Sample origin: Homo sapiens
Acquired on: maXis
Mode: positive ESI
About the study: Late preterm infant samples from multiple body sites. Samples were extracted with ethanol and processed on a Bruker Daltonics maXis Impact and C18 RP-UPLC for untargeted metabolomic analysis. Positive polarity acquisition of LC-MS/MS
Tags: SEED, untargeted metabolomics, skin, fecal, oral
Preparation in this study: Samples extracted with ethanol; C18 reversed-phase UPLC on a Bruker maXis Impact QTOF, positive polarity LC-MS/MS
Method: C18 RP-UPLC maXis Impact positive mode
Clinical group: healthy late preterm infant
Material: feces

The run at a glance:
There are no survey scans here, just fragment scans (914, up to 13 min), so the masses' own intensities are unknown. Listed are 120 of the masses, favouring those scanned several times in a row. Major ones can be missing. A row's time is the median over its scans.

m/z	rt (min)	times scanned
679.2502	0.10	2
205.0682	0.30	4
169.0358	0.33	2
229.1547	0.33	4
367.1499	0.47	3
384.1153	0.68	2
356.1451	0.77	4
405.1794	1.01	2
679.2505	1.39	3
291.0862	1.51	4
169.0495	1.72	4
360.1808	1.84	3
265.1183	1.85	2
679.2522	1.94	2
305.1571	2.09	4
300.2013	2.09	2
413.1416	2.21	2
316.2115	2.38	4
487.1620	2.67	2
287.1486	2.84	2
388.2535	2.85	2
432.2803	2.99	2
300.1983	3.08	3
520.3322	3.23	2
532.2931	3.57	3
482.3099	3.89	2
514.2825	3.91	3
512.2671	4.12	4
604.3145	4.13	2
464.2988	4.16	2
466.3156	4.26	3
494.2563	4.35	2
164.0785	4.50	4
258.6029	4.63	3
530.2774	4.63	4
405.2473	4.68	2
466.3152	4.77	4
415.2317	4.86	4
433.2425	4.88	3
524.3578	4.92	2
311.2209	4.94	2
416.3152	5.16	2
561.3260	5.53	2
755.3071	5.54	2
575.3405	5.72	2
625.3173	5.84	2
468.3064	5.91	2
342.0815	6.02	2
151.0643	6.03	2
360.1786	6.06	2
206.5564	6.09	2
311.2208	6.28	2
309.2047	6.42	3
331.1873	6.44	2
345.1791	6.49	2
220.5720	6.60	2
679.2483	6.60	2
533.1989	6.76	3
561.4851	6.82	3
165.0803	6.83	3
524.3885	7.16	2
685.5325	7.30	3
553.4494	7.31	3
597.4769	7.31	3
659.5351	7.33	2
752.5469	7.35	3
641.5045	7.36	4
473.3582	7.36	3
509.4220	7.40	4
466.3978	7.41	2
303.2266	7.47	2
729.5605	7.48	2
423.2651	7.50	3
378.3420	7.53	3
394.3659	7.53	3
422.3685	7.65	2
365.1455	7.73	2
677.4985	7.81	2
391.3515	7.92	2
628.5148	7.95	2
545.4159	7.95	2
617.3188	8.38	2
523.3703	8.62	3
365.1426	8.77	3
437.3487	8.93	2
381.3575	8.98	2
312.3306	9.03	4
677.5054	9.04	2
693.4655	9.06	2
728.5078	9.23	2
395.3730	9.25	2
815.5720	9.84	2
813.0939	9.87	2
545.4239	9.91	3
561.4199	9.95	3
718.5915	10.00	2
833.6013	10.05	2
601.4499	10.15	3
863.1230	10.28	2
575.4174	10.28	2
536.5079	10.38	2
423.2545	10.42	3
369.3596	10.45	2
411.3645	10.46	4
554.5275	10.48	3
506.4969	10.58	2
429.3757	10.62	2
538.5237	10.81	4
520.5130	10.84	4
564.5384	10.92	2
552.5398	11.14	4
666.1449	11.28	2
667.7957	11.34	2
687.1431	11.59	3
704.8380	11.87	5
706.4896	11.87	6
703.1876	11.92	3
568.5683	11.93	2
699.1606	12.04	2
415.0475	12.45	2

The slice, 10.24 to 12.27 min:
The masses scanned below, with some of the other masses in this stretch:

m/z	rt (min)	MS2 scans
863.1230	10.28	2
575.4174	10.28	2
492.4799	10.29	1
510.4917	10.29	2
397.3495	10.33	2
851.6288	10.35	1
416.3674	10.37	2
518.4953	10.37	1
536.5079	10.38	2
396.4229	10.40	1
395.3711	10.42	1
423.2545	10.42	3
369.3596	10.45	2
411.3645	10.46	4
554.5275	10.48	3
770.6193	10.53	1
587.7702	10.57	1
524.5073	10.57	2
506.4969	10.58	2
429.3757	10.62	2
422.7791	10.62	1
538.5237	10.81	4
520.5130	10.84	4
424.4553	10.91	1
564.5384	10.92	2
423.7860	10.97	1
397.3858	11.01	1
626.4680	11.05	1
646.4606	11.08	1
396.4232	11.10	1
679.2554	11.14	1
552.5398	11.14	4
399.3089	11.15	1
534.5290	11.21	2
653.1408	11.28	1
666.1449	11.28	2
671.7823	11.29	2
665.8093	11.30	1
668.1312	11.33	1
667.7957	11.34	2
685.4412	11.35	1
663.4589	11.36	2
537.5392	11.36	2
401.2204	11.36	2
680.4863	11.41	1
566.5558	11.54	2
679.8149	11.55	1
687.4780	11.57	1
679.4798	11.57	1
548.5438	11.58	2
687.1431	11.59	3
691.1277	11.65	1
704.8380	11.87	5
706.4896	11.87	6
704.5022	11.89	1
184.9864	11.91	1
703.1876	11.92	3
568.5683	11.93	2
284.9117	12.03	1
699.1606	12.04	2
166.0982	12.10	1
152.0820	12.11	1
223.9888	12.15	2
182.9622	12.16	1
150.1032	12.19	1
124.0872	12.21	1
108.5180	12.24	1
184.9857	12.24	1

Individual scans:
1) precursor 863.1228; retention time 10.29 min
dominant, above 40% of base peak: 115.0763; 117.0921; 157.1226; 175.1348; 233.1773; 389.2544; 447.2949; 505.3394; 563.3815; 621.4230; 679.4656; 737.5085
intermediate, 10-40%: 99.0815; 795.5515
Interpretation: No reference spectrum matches. No confident formula. By mass alone: 157.1226 C9H17O2+, 115.0763 C6H11O2+.

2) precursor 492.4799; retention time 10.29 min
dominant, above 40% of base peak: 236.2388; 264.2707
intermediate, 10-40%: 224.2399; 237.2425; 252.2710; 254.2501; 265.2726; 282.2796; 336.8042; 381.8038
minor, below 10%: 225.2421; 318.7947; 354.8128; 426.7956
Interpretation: Best ion formula, uncertain: C32H62NO2+. Another ion of the same compound would help confirm this.

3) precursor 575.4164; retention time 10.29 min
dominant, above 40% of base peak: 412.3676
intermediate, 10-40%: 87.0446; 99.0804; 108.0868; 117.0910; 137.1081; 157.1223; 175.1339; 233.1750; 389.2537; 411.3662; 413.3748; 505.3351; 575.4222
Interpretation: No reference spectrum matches. No confident formula. By mass alone: 137.1081 C8H13N2+, 87.0446 C4H7O2+.

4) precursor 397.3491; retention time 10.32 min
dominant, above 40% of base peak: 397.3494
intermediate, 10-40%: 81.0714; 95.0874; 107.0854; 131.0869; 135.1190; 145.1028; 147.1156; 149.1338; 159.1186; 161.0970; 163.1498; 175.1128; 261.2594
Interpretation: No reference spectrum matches. No confident formula. By mass alone: 107.0854 C8H11+.

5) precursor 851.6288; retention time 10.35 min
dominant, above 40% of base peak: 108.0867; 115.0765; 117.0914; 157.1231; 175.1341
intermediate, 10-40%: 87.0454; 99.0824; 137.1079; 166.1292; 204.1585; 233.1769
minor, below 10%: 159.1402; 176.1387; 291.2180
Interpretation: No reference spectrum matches. No confident formula. By mass alone: 157.1231 C9H17O2+, 137.1079 C8H13N2+, 117.0914 C6H13O2+.

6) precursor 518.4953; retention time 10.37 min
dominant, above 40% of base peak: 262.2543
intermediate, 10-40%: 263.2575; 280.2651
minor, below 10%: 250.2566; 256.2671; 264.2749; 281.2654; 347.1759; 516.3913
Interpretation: A weak lead: Cer 34:2;O2, C34H65NO3, [M+H-H2O]+. A better scan would help confirm this. Confidence 0.56.
Peak formulas, by exact mass: 280.2651 C18H34NO+ | 262.2543 C18H32N+

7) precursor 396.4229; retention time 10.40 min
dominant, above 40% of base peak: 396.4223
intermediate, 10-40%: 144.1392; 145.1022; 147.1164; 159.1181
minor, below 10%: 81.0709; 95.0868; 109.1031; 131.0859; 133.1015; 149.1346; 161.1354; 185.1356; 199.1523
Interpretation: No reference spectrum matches. No confident formula. By mass alone: 147.1164 C11H15+, 144.1392 C8H18NO+, 133.1015 C10H13+, 131.0859 C10H11+.

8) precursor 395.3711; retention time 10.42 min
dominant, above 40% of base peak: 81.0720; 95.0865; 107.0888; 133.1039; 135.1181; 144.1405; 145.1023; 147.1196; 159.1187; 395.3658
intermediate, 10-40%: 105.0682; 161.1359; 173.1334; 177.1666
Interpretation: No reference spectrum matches. No confident formula. By mass alone: 173.1334 C13H17+, 95.0865 C7H11+.

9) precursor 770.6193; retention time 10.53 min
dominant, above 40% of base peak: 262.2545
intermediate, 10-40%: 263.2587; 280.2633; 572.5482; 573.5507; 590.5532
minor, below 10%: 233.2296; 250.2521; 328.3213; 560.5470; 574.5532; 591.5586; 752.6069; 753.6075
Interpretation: [M+H]+ of HexCer 38:2;O3, C44H83NO9. Confidence 0.99.
Peak formulas, by exact mass: 752.6069 C44H82NO8+ (loss of H2O) | 590.5532 C38H72NO3+ | 573.5507 C38H71NO2+• | 328.3213 C20H42NO2+ | 280.2633 C18H34NO+ | 262.2545 C18H32N+ | 250.2521 C17H32N+

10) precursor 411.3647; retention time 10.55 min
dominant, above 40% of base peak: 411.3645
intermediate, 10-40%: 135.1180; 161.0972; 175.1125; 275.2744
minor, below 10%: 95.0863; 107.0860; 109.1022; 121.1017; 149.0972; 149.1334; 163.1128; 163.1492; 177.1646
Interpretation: Best ion formula, uncertain: C29H47O+. A better scan would help confirm this. Confidence 0.77.
Peak formulas, by exact mass: 411.3645 C29H47O+ precursor | 275.2744 C20H35+ | 177.1646 C13H21+ | 175.1125 C12H15O+ | 149.1334 C11H17+ | 121.1017 C9H13+ | 107.0860 C8H11+ | 95.0863 C7H11+
Chance of each structure for C29H46O [M+H]+: Stigmasta-4,6-dien-3-one, CCC(CCC(C)C1CCC2C3C=CC4=CC(=O)CCC4(C)C3CCC12C)C(C)C (0.28) | Stigmasta-3,5-dien-7-one, CCC(CCC(C)C1CCC2C3C(=O)C=C4C=CCCC4(C)C3CCC12C)C(C)C (0.05) | not listed (0.67)

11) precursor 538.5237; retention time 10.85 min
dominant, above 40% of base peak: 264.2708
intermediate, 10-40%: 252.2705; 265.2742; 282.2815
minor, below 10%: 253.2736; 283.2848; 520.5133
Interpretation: Reads as inorganic or metal-containing ion. A better scan would help confirm this. Confidence 0.59.

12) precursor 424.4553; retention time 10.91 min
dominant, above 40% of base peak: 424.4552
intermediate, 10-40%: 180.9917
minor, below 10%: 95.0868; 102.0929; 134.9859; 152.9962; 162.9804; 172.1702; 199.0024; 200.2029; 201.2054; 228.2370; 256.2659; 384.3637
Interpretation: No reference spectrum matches. No confident formula. By mass alone: 172.1702 C10H22NO+.

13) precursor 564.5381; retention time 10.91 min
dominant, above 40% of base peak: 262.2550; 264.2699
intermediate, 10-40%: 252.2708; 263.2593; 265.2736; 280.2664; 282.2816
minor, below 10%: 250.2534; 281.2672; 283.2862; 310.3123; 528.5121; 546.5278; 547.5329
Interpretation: Best ion formula, uncertain: C36H70NO3+. A better scan would help confirm this.

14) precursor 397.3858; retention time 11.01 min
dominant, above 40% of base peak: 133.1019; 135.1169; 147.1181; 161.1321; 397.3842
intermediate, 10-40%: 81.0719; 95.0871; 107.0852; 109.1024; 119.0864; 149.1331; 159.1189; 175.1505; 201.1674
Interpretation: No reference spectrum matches. No confident formula. By mass alone: 161.1321 C12H17+, 149.1331 C11H17+, 135.1169 C10H15+, 133.1019 C10H13+, 119.0864 C9H11+, 107.0852 C8H11+.

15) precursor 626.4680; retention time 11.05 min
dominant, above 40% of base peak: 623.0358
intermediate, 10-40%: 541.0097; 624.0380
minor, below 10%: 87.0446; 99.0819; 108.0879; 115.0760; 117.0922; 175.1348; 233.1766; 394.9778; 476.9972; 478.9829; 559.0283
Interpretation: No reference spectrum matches. No confident formula. By mass alone: 115.0760 C6H11O2+, 87.0446 C4H7O2+.

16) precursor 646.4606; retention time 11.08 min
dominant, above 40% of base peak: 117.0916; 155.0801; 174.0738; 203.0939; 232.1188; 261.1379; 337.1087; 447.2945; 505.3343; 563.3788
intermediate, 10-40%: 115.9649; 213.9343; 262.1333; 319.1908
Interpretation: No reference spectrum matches. No confident formula. By mass alone: 117.0916 C6H13O2+.

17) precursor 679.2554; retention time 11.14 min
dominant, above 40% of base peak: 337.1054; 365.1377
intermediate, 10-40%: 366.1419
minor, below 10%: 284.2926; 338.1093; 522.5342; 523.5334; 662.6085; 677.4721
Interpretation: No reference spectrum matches. Formula candidates: C40H39O10+ 0.13.

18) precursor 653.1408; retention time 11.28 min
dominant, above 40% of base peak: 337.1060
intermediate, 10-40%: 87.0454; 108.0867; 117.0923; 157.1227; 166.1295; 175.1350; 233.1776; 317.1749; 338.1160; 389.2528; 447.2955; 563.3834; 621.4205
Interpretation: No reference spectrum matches. No confident formula. By mass alone: 157.1227 C9H17O2+.

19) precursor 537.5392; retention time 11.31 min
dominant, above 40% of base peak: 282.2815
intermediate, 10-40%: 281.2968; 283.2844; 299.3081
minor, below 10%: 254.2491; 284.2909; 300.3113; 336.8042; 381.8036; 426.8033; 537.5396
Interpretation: Composition C34H69N2O2+; not identified further.

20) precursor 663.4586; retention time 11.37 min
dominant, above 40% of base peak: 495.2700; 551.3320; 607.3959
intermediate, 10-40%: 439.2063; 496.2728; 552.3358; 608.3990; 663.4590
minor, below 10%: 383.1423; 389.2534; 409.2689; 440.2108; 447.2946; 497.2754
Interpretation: [M+H]+ of C42H63O4P, probably Tris(2,4-di-tert-butylphenyl)phosphate, CC(C)(C)c1ccc(OP(=O)(Oc2ccc(C(C)(C)C)cc2C(C)(C)C)Oc2ccc(C(C)(C)C)cc2C(C)(C)C)c(C(C)(C)C)c1.

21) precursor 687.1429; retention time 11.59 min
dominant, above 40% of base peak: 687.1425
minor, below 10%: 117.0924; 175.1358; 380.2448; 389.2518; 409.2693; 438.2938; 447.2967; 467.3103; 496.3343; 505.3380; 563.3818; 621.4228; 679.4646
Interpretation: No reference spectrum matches. No confident formula.

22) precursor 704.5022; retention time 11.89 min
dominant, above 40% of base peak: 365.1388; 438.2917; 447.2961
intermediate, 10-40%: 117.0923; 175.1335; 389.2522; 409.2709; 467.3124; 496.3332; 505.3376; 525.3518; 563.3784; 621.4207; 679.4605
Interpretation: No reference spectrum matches. No confident formula.

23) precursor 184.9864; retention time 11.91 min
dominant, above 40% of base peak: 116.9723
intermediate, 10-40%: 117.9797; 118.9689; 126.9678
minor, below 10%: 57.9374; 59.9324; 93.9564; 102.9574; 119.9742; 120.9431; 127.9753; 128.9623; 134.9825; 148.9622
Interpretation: Reads as inorganic or metal-containing ion. Confidence 0.80.

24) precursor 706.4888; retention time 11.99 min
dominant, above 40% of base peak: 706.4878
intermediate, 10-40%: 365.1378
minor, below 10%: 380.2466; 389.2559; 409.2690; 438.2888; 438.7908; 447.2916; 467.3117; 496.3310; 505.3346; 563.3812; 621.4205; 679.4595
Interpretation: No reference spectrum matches. No confident formula.

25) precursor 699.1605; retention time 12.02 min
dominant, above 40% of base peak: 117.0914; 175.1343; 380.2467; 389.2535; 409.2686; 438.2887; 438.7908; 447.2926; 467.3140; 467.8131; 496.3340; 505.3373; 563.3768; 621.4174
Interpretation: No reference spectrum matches. No confident formula. By mass alone: 117.0914 C6H13O2+.

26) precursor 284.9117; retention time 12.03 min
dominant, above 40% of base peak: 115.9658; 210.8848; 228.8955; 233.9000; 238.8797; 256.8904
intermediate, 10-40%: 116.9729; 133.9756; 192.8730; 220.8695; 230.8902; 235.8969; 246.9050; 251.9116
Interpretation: Reads as inorganic or metal-containing ion. Confidence 0.80.

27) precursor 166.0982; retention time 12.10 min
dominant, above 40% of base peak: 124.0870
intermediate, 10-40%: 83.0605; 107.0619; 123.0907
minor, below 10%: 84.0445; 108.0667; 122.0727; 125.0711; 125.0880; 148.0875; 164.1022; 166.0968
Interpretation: Likely formula C8H11N3O ([M+H]+, ion C8H12N3O+). Confidence 0.81.
Peak formulas, by exact mass: 166.0968 C8H12N3O+ precursor | 148.0875 C8H10N3+ (loss of H2O) | 125.0711 C6H9N2O+ (loss of C2H3N) | 124.0870 C6H10N3+ (loss of C2H2O) | 123.0907 C7H11N2+ (loss of HNCO) | 84.0445 C4H6NO+ (loss of C4H6N2) | 83.0605 C4H7N2+ (loss of C4H5NO)
Chance of each structure for C8H11N3O [M+H]+: N-(2,4-diaminophenyl)acetamide, CC(=O)Nc1ccc(N)cc1N (0.06) | CC(=O)Nc1ccc(C)c(N)n1 (in silico) (0.05) | CC(=O)Nc1nc(N)ccc1C (in silico) (0.04) | CC(=O)Nc1cc(C)cc(N)n1 (in silico) (0.04) | not listed (0.81)

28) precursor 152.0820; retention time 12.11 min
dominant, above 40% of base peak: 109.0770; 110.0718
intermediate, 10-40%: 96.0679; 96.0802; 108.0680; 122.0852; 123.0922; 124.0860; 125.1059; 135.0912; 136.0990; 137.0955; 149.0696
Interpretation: Likely formula C7H9N3O ([M+H]+, ion C7H10N3O+).

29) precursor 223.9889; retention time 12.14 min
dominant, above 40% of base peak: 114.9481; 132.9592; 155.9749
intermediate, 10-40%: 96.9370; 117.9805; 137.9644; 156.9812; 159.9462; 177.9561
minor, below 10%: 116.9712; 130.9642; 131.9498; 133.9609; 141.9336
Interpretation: Reads as inorganic or metal-containing ion. Confidence 0.80.

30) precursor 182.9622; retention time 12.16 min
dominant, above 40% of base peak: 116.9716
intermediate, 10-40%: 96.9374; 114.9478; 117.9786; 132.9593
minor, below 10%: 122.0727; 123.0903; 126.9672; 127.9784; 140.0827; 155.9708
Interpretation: Reads as inorganic or metal-containing ion. Confidence 0.80.

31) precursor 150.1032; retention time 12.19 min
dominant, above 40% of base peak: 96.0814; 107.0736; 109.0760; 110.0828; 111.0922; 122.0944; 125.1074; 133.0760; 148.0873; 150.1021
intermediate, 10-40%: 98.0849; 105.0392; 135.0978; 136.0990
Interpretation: Best ion formula, uncertain: C8H12N3+.

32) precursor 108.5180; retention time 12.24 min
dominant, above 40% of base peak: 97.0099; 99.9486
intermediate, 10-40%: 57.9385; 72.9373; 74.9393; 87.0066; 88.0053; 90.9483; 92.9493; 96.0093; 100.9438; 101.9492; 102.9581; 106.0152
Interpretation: Reads as inorganic or metal-containing ion. A better scan would help confirm this. Confidence 0.78.

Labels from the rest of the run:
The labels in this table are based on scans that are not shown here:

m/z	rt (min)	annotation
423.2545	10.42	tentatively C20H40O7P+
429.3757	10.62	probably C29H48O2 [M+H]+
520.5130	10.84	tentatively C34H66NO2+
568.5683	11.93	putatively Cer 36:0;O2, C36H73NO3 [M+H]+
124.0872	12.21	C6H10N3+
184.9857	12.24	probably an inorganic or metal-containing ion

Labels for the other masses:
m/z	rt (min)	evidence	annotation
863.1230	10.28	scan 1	unknown
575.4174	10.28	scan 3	unknown
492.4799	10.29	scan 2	tentatively C32H62NO2+
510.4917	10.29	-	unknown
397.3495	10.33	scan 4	unknown
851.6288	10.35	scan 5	unknown
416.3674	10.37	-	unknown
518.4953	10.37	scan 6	tentatively Cer 34:2;O2, C34H65NO3 [M+H-H2O]+
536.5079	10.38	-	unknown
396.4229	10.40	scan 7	unknown
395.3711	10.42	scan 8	unknown
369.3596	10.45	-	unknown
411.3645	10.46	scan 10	tentatively C29H47O+
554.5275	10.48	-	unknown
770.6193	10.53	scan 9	HexCer 38:2;O3, C44H83NO9 [M+H]+
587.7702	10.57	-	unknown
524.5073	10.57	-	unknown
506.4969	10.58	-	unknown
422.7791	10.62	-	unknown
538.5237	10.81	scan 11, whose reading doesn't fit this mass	unknown
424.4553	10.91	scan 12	unknown
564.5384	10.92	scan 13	tentatively C36H70NO3+
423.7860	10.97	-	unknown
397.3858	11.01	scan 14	unknown
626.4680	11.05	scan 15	unknown
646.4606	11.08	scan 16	unknown
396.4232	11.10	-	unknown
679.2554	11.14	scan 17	unknown
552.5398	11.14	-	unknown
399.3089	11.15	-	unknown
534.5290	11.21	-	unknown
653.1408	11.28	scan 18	unknown
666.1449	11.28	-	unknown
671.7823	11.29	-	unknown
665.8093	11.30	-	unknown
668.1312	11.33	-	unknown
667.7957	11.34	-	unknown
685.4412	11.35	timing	probably [M+Na]+ of the molecule that gives 663.4589 (likely Tris(2,4-di-tert-butylphenyl)phosphate), usually a lab contaminant
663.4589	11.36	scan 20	likely Tris(2,4-di-tert-butylphenyl)phosphate, C42H63O4P [M+H]+, usually a lab contaminant
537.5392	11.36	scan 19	probably C34H69N2O2+
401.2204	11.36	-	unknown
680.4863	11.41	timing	probably [M+NH4]+ of the molecule that gives 663.4589 (likely Tris(2,4-di-tert-butylphenyl)phosphate), usually a lab contaminant
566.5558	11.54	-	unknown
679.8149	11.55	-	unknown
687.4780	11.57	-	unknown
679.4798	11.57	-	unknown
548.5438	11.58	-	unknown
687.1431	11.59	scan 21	unknown
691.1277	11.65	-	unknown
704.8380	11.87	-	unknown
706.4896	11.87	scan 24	unknown
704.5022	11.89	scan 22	unknown
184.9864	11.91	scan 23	probably an inorganic or metal-containing ion
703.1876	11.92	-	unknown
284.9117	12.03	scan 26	probably an inorganic or metal-containing ion
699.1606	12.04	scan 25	unknown
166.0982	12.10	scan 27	probably C8H11N3O [M+H]+
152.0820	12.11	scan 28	probably C7H9N3O [M+H]+
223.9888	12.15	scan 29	probably an inorganic or metal-containing ion
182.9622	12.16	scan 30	probably an inorganic or metal-containing ion
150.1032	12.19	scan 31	tentatively C8H12N3+
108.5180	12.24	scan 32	probably an inorganic or metal-containing ion

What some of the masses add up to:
- At 11.36 min, 3 masses probably come from one molecule, likely Tris(2,4-di-tert-butylphenyl)phosphate (C42H63O4P), usually a lab contaminant: 663.4589 [M+H]+, 685.4412 [M+Na]+ and 680.4863 [M+NH4]+.